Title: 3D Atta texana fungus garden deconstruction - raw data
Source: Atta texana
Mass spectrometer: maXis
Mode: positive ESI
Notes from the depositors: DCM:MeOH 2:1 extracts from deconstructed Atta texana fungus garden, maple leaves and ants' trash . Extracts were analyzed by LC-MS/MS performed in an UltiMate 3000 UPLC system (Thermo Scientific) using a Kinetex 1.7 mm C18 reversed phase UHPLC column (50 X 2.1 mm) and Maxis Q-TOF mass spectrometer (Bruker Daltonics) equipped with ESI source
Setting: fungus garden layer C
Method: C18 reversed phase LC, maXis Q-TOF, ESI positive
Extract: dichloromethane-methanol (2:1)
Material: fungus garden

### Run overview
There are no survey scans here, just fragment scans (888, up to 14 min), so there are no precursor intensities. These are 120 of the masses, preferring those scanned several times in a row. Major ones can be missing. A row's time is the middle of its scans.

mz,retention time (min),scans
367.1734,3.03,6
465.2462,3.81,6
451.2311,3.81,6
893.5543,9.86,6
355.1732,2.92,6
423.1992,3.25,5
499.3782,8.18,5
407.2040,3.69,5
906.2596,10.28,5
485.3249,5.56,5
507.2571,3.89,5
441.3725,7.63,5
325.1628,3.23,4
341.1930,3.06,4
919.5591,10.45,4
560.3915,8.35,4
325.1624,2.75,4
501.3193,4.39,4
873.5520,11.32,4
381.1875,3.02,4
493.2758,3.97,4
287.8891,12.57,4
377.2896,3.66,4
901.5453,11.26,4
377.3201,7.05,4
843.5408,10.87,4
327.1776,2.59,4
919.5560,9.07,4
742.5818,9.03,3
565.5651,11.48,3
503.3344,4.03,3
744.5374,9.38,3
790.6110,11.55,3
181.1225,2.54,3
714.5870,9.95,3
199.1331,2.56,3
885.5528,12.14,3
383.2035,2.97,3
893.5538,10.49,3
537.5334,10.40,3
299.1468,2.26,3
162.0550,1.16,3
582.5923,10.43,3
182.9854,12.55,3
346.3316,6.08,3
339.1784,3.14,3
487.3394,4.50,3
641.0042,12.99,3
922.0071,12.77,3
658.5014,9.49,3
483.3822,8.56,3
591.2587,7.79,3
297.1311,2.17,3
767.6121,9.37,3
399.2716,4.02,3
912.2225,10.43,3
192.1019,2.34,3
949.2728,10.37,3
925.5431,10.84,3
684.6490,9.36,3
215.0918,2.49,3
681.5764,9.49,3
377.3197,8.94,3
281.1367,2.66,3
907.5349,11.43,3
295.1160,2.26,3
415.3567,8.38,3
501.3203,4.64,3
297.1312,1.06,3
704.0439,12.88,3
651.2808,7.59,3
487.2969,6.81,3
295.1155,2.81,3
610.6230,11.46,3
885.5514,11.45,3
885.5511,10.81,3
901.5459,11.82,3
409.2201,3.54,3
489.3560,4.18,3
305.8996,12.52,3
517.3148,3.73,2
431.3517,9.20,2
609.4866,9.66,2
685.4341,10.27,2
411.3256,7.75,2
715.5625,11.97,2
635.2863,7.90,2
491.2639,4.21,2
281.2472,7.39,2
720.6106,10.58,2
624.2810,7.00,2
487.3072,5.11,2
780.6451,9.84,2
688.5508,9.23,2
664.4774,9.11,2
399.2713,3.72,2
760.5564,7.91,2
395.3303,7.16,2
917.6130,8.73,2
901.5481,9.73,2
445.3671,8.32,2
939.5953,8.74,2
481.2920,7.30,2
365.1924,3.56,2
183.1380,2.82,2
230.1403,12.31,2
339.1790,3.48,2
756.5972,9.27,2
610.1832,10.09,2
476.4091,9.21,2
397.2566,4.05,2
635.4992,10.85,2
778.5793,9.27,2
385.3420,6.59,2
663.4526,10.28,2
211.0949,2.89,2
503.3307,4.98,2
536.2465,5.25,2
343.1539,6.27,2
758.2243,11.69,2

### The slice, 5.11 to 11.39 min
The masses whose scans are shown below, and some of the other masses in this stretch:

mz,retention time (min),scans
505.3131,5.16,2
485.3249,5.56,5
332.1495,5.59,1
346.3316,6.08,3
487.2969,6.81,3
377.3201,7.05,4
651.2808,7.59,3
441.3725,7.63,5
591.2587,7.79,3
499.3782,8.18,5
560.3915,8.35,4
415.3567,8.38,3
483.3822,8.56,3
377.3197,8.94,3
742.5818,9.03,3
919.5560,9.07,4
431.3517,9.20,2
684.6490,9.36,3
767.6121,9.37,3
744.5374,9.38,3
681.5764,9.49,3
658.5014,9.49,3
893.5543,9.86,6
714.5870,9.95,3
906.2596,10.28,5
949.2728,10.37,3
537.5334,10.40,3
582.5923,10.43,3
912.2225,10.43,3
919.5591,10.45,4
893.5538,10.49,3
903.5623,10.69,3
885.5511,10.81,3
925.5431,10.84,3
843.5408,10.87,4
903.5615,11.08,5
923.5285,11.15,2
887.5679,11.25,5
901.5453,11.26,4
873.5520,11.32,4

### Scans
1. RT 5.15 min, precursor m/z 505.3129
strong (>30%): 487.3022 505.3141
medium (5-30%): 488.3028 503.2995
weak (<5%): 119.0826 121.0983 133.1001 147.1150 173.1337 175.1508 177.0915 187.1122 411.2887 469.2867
Ion formula C27H46NaO7+; adduct and structure open.
Peak formulas, by exact mass:
- 133.1001 C10H13+
- 177.0915 C11H13O2+
- 187.1122 C13H15O+
- 487.3022 C27H44NaO6+ (loss of H2O)
- 505.3141 C27H46NaO7+ precursor

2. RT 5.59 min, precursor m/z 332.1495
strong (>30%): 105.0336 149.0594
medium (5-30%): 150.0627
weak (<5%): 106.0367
C18H18O5, seen as [M+NH4]+; assigned to Diethylene glycol dibenzoate, O=C(OCCOCCOC(=O)c1ccccc1)c1ccccc1.
Structure candidates for C18H18O5 [M+NH4]+, most likely first:
- Diethylene glycol dibenzoate, O=C(OCCOCCOC(=O)c1ccccc1)c1ccccc1 (97%)
- none of these (3%)
Peak formulas, by exact mass:
- 105.0336 C7H5O+ benzoyl
- 149.0594 C9H9O2+ (loss of C9H13NO3)

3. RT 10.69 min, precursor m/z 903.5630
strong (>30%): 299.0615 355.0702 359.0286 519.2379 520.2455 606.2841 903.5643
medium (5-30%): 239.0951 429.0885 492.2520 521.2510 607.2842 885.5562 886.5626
Likely siloxane background ion.

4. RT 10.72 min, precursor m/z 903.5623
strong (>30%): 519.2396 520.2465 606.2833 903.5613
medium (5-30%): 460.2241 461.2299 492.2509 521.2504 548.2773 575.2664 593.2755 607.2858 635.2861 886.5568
Ion C55H75N4O7+, likely [M+H]+ of C55H74N4O7; structure open. This scan alone may not settle the call.
Peak formulas, by exact mass:
- 575.2664 C35H35N4O4+
- 593.2755 C35H37N4O5+
- 606.2833 C38H40NO6+
- 635.2861 C37H39N4O6+
- 886.5568 C55H74N4O6+•
- 903.5613 C55H75N4O7+ precursor

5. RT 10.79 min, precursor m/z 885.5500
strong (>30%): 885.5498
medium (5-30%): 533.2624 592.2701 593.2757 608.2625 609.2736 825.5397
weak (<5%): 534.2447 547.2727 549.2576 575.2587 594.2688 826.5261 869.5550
Ion formula probably C55H73N4O6+. Class: Tetrapyrroles and derivatives. This scan alone may not settle the call.
Structure candidates for C55H72N4O6 [M+H]+, most likely first:
- CCC1c2cc3[nH]c4c(c3C)C(=O)C(C(=O)OC)=c4c3nc(cc4[nH]c(cc(n2)C1C)c(=C(C)O)c4C)C(C)C3CCC(=O)OCC=C(C)CCCC(C)CCC=C(C)CCC=C(C)C (10%)
- CC=C1c2cc3[nH]c4c(c3C)C(=O)C(C(=O)OC)=c4c3nc(cc4[nH]c(cc(n2)C1C)c(=C(C)O)c4C)C(C)C3CCC(=O)OCC=C(C)CCCC(C)CCCC(C)CCC=C(C)C (10%)
- CC=C1c2cc3[nH]c4c(c5nc(cc6[nH]c(cc(n2)C1C)c(C(C)=O)c6C)C(C)C5CCC(=O)OCC=C(C)CCCC(C)CCCC(C)CCC=C(C)C)C(C(=O)OC)=C(O)c4c3C (5%)
- Pheophytin-b, C=Cc1c(C)c2cc3nc(c4c5[nH]c(cc6nc(cc1[nH]2)C(C=O)=C6CC)c(C)c5C(=O)C4C(=O)OC)C(CCC(=O)OCC=C(C)CCCC(C)CCCC(C)CCCC(C)C)C3C (3%)
- none of these (72%)
Peak formulas, by exact mass:
- 533.2624 C31H37N2O6+
- 534.2447 C29H34N4O6+•
- 547.2727 C34H35N4O3+
- 592.2701 C37H38NO6+
- 593.2757 C35H37N4O5+
- 594.2688 C36H38N2O6+•
- 608.2625 C35H36N4O6+•
- 825.5397 C54H71N3O4+•
- 826.5261 C54H70N2O5+•
- 885.5498 C55H73N4O6+ precursor

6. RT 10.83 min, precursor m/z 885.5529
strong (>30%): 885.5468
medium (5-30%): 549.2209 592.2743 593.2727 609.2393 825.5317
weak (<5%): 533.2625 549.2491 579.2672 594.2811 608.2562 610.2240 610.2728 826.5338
Ion formula probably C55H73N4O6+.

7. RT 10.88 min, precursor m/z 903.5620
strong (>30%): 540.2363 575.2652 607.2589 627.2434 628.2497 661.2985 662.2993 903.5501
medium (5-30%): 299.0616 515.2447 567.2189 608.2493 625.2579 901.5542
Ion formula probably C55H75N4O7+. This scan alone may not settle the call.
Peak formulas, by exact mass:
- 540.2363 C33H34NO6+
- 575.2652 C35H35N4O4+
- 607.2589 C37H37NO7+•
- 608.2493 C36H36N2O7+•
- 661.2985 C39H41N4O6+

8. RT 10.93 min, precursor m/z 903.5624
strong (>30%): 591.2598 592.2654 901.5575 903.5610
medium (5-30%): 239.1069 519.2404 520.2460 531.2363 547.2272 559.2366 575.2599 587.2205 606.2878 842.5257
Ion formula probably C55H75N4O7+.
Peak formulas, by exact mass:
- 239.1069 C16H15O2+
- 519.2404 C32H31N4O3+
- 559.2366 C36H33NO5+•
- 575.2599 C32H37N3O7+•
- 591.2598 C35H35N4O5+
- 592.2654 C35H36N4O5+•
- 842.5257 C54H70N2O6+•

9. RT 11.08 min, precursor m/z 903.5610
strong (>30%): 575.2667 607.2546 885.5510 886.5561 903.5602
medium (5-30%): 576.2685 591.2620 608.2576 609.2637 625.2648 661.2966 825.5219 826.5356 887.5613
Ion C55H75N4O7+, likely [M+H]+ of C55H74N4O7; structure open.
Structure candidates for C55H74N4O7 [M+H]+, most likely first:
- C=Cc1c(C)c2cc3nc(c4c5nc(cc6[nH]c(cc1[nH]2)c(C)c6CC)C(C)=C5C(=O)OC4(O)C(=O)OC)C(CCC(=O)OCC=C(C)CCCC(C)CCCC(C)CCCC(C)C)C3C (18%)
- C=Cc1c(C)c2cc3nc(c4c5[nH]c(cc6nc(cc1[nH]2)C(CO)=C6CC)c(C)c5C(=O)C4(O)C(=O)OC)C(CCC(=O)OCC=C(C)CCCC(C)CCCC(C)CCCC(C)C)C3C (in silico) (3%)
- none of these (79%)
Peak formulas, by exact mass:
- 575.2667 C35H35N4O4+
- 591.2620 C35H35N4O5+
- 607.2546 C35H35N4O6+
- 625.2648 C35H37N4O7+
- 825.5219 C54H69N2O5+ (loss of CH6N2O2)
- 885.5510 C55H73N4O6+ (loss of H2O)
- 903.5602 C55H75N4O7+ precursor

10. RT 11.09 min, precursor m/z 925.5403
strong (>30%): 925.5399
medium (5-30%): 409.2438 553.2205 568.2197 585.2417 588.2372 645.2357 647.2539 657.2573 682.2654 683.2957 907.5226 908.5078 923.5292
Ion C55H74N4NaO7+, likely [M+Na]+ of C55H74N4O7; structure open. This ion alone may not settle the call.
Peak formulas, by exact mass:
- 568.2197 C34H31N3NaO4+
- 585.2417 C31H36N3NaO7+•
- 657.2573 C38H38N2NaO7+
- 683.2957 C42H44NaO7+
- 925.5399 C55H74N4NaO7+ precursor

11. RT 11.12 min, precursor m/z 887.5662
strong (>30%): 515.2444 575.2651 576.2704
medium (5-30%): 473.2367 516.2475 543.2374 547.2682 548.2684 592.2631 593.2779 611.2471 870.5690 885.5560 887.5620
Ion formula probably C55H75N4O6+. This scan alone may not settle the call.
Peak formulas, by exact mass:
- 473.2367 C24H33N4O6+
- 516.2475 C30H34N3O5+
- 543.2374 C34H31N4O3+
- 547.2682 C34H35N4O3+
- 575.2651 C35H35N4O4+
- 593.2779 C35H37N4O5+

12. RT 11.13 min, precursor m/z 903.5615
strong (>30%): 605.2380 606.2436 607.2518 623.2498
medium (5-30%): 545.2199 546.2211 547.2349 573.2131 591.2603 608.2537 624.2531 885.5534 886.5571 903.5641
Ion formula probably C55H75N4O7+.
Structure candidates for C55H74N4O7 [M+H]+, most likely first:
- C=Cc1c(C)c2cc3nc(c4c5[nH]c(cc6nc(cc1[nH]2)C(C=O)=C6CC)c(C)c5C(=O)C4(O)C(=O)OC)C(CCC(=O)OCCC(C)CCCC(C)CCCC(C)CCCC(C)C)C3C (in silico) (10%)
- none of these (90%)
Peak formulas, by exact mass:
- 545.2199 C33H29N4O4+
- 547.2349 C33H31N4O4+
- 573.2131 C36H31NO6+•
- 591.2603 C35H35N4O5+
- 605.2380 C35H33N4O6+
- 607.2518 C35H35N4O6+
- 623.2498 C35H35N4O7+
- 885.5534 C55H73N4O6+ (loss of H2O)
- 886.5571 C55H74N4O6+•
- 903.5641 C55H75N4O7+ precursor

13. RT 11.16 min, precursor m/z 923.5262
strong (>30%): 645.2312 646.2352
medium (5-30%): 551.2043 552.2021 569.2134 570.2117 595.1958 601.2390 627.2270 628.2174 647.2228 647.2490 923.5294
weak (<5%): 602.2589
Ion C55H72N4NaO7+, likely [M+Na]+ of C55H72N4O7; structure open. This scan alone may not settle the call.
Peak formulas, by exact mass:
- 552.2021 C33H30NO7+
- 569.2134 C33H30N4NaO4+
- 595.1958 C34H28N4NaO5+
- 601.2390 C34H34N4NaO5+
- 602.2589 C35H37N3NaO5+
- 923.5294 C55H72N4NaO7+ precursor

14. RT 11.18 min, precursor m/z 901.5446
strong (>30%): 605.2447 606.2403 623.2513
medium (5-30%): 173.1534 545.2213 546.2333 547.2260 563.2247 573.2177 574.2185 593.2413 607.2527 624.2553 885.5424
Ion C55H73N4O7+, likely [M+H]+ of C55H72N4O7; structure open.

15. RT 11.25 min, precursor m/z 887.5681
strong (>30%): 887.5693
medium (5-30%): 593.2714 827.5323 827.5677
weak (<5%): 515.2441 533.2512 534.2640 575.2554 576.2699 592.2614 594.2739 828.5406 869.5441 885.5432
Ion formula probably C55H75N4O6+.

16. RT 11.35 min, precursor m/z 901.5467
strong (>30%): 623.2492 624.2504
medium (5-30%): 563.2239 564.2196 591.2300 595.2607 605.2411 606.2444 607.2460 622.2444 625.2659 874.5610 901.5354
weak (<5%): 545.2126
Tentatively C=CC1=C(C)C2=NC1=CC1=NC(=C(CC)C1=CO)C=c1[nH]c3c(c1C)C(=O)C(O)(C(=O)OC)C=3C1=NC(=C2)C(C)C1CCC(=O)OCC=C(C)CCCC(C)CCCC(C)CCCC(C)C or a related isomer (C55H72N4O7, [M+H]+).
Peak formulas, by exact mass:
- 605.2411 C35H33N4O6+
- 606.2444 C35H34N4O6+•
- 623.2492 C35H35N4O7+
- 625.2659 C35H37N4O7+

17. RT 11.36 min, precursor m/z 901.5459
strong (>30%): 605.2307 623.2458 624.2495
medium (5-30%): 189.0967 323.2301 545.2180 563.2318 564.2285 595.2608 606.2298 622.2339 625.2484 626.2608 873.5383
Ion formula probably C55H73N4O7+. This scan alone may not settle the call.

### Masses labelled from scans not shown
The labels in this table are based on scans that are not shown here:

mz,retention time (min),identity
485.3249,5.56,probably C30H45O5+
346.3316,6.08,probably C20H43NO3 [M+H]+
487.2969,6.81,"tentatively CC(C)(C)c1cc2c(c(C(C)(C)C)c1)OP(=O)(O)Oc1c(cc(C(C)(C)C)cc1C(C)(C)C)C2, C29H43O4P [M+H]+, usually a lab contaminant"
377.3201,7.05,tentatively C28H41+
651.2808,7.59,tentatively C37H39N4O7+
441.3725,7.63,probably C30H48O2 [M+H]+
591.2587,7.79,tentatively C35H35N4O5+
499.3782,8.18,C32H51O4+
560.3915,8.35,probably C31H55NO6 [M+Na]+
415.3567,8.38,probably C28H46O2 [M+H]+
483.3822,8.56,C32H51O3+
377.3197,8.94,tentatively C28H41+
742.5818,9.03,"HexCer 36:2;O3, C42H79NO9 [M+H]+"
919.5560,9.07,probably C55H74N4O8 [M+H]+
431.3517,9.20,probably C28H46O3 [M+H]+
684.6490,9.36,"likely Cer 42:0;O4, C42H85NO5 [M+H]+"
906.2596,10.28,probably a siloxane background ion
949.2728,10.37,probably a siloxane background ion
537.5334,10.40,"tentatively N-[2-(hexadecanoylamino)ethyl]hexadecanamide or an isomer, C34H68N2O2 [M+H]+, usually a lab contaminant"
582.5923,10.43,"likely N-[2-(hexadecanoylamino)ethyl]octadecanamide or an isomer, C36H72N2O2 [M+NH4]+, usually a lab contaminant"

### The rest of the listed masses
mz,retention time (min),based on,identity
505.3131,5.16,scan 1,C27H46NaO7+
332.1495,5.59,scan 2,"Diethylene glycol dibenzoate, C18H18O5 [M+NH4]+, usually a lab contaminant"
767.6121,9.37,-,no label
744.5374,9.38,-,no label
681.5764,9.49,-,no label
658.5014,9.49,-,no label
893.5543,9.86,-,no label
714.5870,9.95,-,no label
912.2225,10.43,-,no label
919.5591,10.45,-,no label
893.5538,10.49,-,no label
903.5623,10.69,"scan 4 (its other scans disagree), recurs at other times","probably C55H74N4O7 [M+H]+ (perhaps background, or a peak's tail)"
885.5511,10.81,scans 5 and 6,tentatively C55H73N4O6+
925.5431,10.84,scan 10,probably C55H74N4O7 [M+Na]+
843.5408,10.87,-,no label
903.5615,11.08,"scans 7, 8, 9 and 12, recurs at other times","probably C55H74N4O7 [M+H]+ (perhaps background, or a peak's tail)"
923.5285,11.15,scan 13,probably C55H72N4O7 [M+Na]+
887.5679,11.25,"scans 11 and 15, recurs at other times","tentatively C55H75N4O6+ (perhaps background, or a peak's tail)"
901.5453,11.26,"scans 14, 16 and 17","tentatively C=CC1=C(C)C2=NC1=CC1=NC(=C(CC)C1=CO)C=c1[nH]c3c(c1C)C(=O)C(O)(C(=O)OC)C=3C1=NC(=C2)C(C)C1CCC(=O)OCC=C(C)CCCC(C)CCCC(C)CCCC(C)C or an isomer, C55H72N4O7 [M+H]+"
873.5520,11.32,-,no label